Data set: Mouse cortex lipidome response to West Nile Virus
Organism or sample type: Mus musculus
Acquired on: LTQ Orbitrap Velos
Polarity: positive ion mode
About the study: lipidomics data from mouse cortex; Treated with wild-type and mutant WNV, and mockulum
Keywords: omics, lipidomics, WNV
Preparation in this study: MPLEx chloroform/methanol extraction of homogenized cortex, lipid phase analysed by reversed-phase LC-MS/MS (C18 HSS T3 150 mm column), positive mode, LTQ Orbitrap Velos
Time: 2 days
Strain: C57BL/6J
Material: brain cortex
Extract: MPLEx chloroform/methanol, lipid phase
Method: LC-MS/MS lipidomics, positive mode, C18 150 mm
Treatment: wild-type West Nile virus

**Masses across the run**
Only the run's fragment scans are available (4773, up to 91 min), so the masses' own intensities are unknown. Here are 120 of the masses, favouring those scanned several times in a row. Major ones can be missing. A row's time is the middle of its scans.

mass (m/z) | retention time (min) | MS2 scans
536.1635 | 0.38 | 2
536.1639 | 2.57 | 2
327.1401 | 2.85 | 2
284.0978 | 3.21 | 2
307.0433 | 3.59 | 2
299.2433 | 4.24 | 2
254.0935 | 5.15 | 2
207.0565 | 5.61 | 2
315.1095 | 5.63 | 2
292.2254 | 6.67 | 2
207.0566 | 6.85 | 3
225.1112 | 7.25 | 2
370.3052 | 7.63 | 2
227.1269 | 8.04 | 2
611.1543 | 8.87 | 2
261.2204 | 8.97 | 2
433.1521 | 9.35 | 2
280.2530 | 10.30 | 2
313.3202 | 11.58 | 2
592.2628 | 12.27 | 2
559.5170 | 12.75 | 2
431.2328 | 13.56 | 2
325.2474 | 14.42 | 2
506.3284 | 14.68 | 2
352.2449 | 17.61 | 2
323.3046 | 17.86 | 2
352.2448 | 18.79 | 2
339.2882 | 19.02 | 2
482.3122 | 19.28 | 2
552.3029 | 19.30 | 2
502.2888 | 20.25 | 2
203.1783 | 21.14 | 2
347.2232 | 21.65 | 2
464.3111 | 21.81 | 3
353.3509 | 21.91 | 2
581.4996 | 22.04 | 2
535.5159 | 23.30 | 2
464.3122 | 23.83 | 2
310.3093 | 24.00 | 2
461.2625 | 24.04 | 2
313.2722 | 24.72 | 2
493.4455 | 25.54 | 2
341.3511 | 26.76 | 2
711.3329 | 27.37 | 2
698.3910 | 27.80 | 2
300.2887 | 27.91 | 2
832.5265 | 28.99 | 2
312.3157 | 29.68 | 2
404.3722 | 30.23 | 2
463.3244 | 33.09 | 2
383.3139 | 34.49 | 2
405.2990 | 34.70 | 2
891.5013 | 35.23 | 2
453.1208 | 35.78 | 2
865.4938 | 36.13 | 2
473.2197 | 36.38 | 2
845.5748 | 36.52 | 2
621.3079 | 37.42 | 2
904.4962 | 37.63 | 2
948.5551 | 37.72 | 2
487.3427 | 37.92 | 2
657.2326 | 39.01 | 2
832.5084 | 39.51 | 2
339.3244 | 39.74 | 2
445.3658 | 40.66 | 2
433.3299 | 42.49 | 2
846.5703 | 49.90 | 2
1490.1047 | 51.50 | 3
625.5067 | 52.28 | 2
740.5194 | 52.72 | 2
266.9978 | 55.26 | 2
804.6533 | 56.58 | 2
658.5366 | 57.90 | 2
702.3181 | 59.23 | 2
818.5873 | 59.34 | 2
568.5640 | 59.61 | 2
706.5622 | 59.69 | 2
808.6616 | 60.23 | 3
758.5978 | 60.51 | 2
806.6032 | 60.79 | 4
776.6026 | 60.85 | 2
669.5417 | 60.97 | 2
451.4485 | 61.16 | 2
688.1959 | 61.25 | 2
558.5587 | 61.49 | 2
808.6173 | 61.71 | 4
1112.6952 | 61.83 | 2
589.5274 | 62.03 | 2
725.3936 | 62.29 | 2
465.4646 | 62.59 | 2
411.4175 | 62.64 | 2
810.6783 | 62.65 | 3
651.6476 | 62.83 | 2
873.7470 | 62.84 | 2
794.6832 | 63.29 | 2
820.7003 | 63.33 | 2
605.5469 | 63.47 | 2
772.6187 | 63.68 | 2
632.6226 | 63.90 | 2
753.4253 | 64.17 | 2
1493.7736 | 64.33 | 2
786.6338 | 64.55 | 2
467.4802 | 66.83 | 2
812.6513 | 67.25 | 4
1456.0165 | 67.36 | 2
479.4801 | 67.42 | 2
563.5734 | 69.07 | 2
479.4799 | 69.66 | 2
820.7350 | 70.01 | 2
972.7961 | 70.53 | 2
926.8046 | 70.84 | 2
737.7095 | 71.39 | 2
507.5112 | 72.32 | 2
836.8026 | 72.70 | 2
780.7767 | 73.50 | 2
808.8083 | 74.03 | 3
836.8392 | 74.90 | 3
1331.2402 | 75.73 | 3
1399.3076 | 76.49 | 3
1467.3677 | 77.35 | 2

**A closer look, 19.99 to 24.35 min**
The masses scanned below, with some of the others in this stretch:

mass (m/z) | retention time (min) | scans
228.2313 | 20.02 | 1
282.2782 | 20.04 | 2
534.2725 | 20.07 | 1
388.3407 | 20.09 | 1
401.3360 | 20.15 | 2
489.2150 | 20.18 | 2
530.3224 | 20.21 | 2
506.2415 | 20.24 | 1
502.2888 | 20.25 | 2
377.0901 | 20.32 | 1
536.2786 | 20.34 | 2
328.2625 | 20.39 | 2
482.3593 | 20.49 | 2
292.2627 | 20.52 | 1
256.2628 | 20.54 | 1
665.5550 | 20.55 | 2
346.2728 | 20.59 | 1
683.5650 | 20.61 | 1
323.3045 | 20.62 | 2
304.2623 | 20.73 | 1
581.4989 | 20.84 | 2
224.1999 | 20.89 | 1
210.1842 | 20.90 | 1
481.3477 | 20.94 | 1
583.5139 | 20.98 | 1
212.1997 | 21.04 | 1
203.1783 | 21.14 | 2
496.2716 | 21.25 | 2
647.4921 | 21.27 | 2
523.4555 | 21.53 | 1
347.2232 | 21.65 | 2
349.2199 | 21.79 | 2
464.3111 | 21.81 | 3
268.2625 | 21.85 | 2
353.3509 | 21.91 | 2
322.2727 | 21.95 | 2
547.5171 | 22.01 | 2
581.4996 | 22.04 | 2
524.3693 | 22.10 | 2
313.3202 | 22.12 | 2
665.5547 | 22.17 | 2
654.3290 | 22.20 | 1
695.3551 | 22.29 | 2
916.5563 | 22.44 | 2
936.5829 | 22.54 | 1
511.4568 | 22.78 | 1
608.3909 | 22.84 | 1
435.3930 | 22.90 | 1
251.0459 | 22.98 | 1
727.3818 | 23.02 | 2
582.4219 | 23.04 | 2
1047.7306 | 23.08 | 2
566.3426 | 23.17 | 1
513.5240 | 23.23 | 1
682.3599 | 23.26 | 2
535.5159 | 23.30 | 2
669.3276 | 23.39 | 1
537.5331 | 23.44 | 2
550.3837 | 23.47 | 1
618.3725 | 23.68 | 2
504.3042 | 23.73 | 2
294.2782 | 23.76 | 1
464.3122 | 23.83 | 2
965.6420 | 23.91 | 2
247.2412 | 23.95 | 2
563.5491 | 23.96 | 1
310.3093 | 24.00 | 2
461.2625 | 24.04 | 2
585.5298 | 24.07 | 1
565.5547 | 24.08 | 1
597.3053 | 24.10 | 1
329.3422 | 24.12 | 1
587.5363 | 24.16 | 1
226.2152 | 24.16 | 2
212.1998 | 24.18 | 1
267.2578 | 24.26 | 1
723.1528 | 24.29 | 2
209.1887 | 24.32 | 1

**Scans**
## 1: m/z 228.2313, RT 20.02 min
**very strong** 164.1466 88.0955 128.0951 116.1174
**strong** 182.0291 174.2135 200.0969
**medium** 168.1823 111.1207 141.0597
Ion formula probably C14H30NO+. Some main peaks are unassigned, so the spectrum may be mixed.

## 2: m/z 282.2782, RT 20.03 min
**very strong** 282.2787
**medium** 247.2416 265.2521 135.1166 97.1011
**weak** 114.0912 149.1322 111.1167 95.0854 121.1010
A weak lead: FA 18:1 amide, C18H35NO, [M+H]+.
Annotated peaks:
  282.2787 C18H36NO+ (precursor)
  265.2521 C18H33O+
  247.2416 C18H31+
  149.1322 C11H17+
  135.1166 C10H15+
  121.1010 C9H13+
  114.0912 C6H12NO+
  111.1167 C8H15+
  97.1011 C7H13+
  95.0854 C7H11+

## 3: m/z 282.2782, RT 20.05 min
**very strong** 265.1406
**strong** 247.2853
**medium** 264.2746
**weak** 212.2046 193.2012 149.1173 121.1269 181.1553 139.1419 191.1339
Ion formula probably C18H36NO+. Some main peaks are unassigned, so the spectrum may be mixed.

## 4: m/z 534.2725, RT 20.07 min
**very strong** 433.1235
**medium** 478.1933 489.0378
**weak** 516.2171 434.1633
Ion formula probably C34H36N3O3+. This scan alone may not settle the call. Some main peaks are unassigned, so the spectrum may be mixed.

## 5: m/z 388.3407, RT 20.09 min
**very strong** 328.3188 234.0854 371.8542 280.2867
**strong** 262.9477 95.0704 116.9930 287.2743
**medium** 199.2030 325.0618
Ion formula C22H46NO4+; adduct and structure open.

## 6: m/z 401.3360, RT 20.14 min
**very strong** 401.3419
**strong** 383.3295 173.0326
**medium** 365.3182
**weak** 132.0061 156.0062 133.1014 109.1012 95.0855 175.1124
Small ions: 133.1014 C10H13+, 109.1012 C8H13+, 95.0855 C7H11+. No confident formula. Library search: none.

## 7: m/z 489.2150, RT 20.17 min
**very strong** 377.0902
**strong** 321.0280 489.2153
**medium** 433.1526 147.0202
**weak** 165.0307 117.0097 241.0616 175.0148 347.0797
Mass differences fit C4H8 to 433.1526. Tentative formulas, best first: C23H39O7P2+, score 0.34. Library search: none.

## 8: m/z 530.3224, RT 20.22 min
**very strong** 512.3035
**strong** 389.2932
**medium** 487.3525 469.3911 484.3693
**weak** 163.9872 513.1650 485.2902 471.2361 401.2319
Ion formula C27H49NO7P+; adduct and structure open. This scan alone may not settle the call.

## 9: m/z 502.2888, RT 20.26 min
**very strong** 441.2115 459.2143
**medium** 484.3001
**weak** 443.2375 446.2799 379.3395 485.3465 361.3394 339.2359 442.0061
Ion formula C23H46NNaO7P+; adduct and structure open. This scan alone may not settle the call. Some main peaks are unassigned, so the spectrum may be mixed.

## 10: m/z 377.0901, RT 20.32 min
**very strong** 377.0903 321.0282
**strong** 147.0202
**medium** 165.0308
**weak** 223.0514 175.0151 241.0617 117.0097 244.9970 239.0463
Likely metal adduct ion.

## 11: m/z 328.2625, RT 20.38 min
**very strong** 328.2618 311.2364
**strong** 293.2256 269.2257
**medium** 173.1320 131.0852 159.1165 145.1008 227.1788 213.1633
Ion formula probably C22H34NO+.
Annotated peaks:
  328.2618 C22H34NO+ (precursor)
  311.2364 C22H31O+
  293.2256 C22H29+
  269.2257 C20H29+
  227.1788 C17H23+
  213.1633 C16H21+
  173.1320 C13H17+
  159.1165 C12H15+
  145.1008 C11H13+
  131.0852 C10H11+

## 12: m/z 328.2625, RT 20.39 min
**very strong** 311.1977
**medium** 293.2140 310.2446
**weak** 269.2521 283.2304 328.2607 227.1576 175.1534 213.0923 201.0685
Ion formula probably C22H34NO+. This scan alone may not settle the call. Some main peaks are unassigned, so the spectrum may be mixed.

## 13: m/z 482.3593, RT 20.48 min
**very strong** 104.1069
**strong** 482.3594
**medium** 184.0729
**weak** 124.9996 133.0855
Likely the lipid LPC O-16:0 (C24H52NO6P, [M+H]+).
Annotated peaks:
  482.3594 C24H53NO6P+ (precursor)
  184.0729 C5H15NO4P+
  104.1069 C5H14NO+

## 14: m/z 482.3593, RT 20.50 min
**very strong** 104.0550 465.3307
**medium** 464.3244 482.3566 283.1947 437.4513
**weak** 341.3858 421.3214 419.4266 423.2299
Ion formula C24H53NO6P+; adduct and structure open. This scan alone may not settle the call.

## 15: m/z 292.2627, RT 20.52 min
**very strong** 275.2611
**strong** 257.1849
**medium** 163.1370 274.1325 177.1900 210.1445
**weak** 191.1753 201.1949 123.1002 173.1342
Ion formula probably C19H34NO+.
Annotated peaks:
  275.2611 C19H33N+•

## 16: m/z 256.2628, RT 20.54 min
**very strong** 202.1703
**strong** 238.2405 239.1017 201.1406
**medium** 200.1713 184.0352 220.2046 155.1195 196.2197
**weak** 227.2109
Ion formula probably C16H34NO+. This scan alone may not settle the call.

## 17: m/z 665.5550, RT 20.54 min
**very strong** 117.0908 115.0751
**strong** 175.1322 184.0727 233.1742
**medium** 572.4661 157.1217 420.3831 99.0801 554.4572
Small ions: 117.0908 C6H13O2+, 115.0751 C6H11O2+, 99.0801 C6H11O+. No confident formula. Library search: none.

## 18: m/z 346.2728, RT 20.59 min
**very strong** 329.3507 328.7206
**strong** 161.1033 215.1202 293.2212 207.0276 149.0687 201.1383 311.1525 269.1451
Ion formula probably C22H36NO2+. This scan alone may not settle the call. Some main peaks are unassigned, so the spectrum may be mixed.

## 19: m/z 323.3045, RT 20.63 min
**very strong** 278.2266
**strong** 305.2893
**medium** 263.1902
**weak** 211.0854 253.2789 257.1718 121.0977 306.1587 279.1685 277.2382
Ion formula probably C20H39N2O+. This scan alone may not settle the call. Some main peaks are unassigned, so the spectrum may be mixed.

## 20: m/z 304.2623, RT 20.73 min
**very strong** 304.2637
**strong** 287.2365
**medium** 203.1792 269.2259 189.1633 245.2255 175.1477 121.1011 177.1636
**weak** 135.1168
Ion formula C20H34NO+; adduct and structure open. Class: Fatty Acyls.
Annotated peaks:
  304.2637 C20H34NO+ (precursor)
  287.2365 C20H31O+
  269.2259 C20H29+
  245.2255 C18H29+
  203.1792 C15H23+
  189.1633 C14H21+
  177.1636 C13H21+
  175.1477 C13H19+
  135.1168 C10H15+
  121.1011 C9H13+

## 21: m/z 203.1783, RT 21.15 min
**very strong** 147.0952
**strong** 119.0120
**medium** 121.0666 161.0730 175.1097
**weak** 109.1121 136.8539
Ion formula C15H23+; adduct and structure open. This scan alone may not settle the call. Some main peaks are unassigned, so the spectrum may be mixed.

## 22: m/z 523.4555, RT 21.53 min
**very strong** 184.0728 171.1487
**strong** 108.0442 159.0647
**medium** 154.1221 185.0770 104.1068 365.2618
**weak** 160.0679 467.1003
Small ions: 171.1487 C9H19N2O+, 108.0442 C6H6NO+, 104.1068 C5H14NO+. Commonly read as 104.1068 (choline), though other structures fit. No confident formula. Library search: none.

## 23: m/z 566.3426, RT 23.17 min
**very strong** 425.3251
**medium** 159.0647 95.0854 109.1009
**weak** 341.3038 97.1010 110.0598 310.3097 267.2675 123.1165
Ion formula C27H53NO9P+; adduct and structure open. Class: Glycerophospholipids.
Annotated peaks:
  425.3251 C25H45O5+
  341.3038 C21H41O3+
  310.3097 C20H40NO+
  267.2675 C18H35O+
  159.0647 C7H11O4+
  123.1165 C9H15+
  110.0598 C6H8NO+
  109.1009 C8H13+
  97.1010 C7H13+
  95.0854 C7H11+

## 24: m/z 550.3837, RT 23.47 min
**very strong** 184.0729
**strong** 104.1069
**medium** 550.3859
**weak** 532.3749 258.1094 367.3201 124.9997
Lipid: LPC 20:1 (C28H56NO7P, [M+H]+).
Annotated peaks:
  550.3859 C28H57NO7P+ (precursor)
  532.3749 C28H55NO6P+
  184.0729 C5H15NO4P+
  104.1069 C5H14NO+

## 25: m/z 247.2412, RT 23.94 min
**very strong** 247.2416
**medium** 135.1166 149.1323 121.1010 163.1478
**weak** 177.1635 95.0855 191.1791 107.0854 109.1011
Ion formula C18H31+; adduct and structure open.
Annotated peaks:
  247.2416 C18H31+ (precursor)
  191.1791 C14H23+
  177.1635 C13H21+
  163.1478 C12H19+
  149.1323 C11H17+
  135.1166 C10H15+
  121.1010 C9H13+
  109.1011 C8H13+
  107.0854 C8H11+
  95.0855 C7H11+

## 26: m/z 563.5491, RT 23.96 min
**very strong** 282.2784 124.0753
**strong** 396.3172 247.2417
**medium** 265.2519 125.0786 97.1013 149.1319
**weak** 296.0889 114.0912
Ion formula C36H71N2O2+; adduct and structure open.
Annotated peaks:
  282.2784 C18H36NO+
  265.2519 C18H33O+
  247.2417 C18H31+
  149.1319 C11H17+
  124.0753 C7H10NO+
  114.0912 C6H12NO+
  97.1013 C7H13+

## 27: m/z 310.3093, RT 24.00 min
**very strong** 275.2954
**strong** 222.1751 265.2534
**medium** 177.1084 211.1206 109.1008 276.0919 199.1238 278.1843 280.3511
Ion formula probably C20H40NO+.

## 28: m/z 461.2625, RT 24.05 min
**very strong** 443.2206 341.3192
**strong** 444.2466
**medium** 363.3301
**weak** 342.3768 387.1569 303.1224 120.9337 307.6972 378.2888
Ion formula C21H43NaO7P+; adduct and structure open. This scan alone may not settle the call.

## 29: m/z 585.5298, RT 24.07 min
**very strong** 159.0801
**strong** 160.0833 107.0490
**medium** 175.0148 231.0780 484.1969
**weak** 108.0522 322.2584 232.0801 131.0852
Ion formula C36H70N2NaO2+; adduct and structure open. This ion alone may not settle the call.
Annotated peaks:
  159.0801 C11H11O+
  131.0852 C10H11+
  107.0490 C7H7O+

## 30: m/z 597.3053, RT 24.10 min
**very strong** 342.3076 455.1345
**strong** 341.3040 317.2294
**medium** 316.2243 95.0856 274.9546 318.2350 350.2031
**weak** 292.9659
Small ions: 95.0856 C7H11+. No confident formula. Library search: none.

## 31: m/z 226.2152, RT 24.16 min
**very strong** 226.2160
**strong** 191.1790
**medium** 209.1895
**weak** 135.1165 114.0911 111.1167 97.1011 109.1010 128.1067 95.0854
Ion formula C14H28NO+; adduct and structure open. Class: Fatty Acyls.
Annotated peaks:
  226.2160 C14H28NO+ (precursor)
  209.1895 C14H25O+
  191.1790 C14H23+
  128.1067 C7H14NO+
  114.0911 C6H12NO+
  111.1167 C8H15+
  109.1010 C8H13+
  97.1011 C7H13+
  95.0854 C7H11+

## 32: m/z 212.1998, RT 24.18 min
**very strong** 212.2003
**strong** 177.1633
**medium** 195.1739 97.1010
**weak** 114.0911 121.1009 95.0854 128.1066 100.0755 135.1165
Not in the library, but it fragments like delta-Tridecalactone (CCCCCCCCC1CCCC(=O)O1) offset by -0.9840 = +HN -O. That gives C13H25NO ([M+H]+). Probably O replaced by NH (such as acid to amide); the site is not known. The scaffold is a hypothesis.
Annotated peaks:
  212.2003 C13H26NO+ (precursor)
  195.1739 C13H23O+
  177.1633 C13H21+
  135.1165 C10H15+
  128.1066 C7H14NO+
  114.0911 C6H12NO+
  100.0755 C5H10NO+
  97.1010 C7H13+
  95.0854 C7H11+

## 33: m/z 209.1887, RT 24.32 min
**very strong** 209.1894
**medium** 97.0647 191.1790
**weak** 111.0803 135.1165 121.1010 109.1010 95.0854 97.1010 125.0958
C14H25O+; most likely C14H24O as [M+H]+. No structure assigned.
Annotated peaks:
  209.1894 C14H25O+ (precursor)
  191.1790 C14H23+
  135.1165 C10H15+
  125.0958 C8H13O+
  121.1010 C9H13+
  111.0803 C7H11O+
  109.1010 C8H13+
  97.1010 C7H13+
  97.0647 C6H9O+
  95.0854 C7H11+

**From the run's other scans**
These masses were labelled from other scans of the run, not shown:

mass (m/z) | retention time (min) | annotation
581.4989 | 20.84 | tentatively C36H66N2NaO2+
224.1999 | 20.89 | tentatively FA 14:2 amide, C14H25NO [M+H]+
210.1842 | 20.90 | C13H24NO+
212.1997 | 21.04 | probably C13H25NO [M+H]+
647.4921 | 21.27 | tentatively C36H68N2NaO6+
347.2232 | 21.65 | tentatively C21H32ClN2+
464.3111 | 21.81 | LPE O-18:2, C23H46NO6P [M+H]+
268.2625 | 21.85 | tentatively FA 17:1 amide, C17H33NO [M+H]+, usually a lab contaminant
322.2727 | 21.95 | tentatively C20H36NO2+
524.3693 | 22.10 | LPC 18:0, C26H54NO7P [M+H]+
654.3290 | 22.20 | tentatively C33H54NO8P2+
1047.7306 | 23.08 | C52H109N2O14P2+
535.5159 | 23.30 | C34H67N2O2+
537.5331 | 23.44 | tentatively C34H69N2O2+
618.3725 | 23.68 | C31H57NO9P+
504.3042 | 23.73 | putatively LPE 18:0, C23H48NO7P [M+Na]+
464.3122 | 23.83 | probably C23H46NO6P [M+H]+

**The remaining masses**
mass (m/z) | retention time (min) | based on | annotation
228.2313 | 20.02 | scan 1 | tentatively C14H30NO+ (the spectrum may be mixed)
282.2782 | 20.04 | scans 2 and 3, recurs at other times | tentatively FA 18:1 amide, C18H35NO [M+H]+, usually a lab contaminant (perhaps background, or a peak's tail)
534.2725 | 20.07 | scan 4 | tentatively C34H36N3O3+ (the spectrum may be mixed)
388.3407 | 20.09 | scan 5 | probably C22H46NO4+
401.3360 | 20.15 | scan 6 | unknown
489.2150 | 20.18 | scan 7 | unknown
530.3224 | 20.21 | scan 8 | probably C27H49NO7P+
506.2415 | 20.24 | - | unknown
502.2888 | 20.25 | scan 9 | probably C23H46NNaO7P+ (the spectrum may be mixed)
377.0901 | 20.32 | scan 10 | probably a metal adduct ion
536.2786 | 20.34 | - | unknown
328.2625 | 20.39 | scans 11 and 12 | tentatively C22H34NO+
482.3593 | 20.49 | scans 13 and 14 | likely LPC O-16:0, C24H52NO6P [M+H]+
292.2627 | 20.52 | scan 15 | tentatively C19H34NO+
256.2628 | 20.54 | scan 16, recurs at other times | tentatively C16H34NO+ (perhaps background, or a peak's tail)
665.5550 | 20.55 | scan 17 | unknown
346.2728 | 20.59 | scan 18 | tentatively C22H36NO2+ (the spectrum may be mixed)
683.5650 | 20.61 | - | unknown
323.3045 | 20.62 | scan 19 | tentatively C20H39N2O+ (the spectrum may be mixed)
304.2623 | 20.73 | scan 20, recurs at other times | C20H34NO+ (perhaps background, or a peak's tail)
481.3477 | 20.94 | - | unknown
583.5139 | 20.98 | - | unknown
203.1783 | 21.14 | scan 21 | probably C15H23+ (the spectrum may be mixed)
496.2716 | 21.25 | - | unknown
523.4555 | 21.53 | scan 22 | unknown
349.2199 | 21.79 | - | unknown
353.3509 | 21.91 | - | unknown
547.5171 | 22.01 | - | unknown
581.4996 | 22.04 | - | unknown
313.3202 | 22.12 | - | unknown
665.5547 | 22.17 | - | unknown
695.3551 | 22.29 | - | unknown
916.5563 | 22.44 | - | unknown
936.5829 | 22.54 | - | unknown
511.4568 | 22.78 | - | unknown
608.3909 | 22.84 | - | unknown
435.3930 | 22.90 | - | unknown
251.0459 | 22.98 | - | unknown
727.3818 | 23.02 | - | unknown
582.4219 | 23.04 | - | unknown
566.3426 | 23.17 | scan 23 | C27H53NO9P+
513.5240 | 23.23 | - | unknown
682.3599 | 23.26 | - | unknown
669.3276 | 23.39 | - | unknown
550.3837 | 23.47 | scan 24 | LPC 20:1, C28H56NO7P [M+H]+
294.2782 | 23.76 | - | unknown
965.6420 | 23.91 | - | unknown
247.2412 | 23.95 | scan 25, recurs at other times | C18H31+ (perhaps background, or a peak's tail)
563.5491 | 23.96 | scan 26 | C36H71N2O2+
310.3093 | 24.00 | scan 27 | tentatively C20H40NO+
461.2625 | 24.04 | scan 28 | probably C21H43NaO7P+
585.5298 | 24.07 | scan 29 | probably C36H70N2NaO2+
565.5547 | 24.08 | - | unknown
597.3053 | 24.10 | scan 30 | unknown
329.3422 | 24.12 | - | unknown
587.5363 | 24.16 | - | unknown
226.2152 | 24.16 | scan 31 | C14H28NO+
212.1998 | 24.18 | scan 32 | probably C13H25NO [M+H]+
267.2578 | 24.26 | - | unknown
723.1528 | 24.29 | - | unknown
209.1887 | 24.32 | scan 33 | probably C14H24O [M+H]+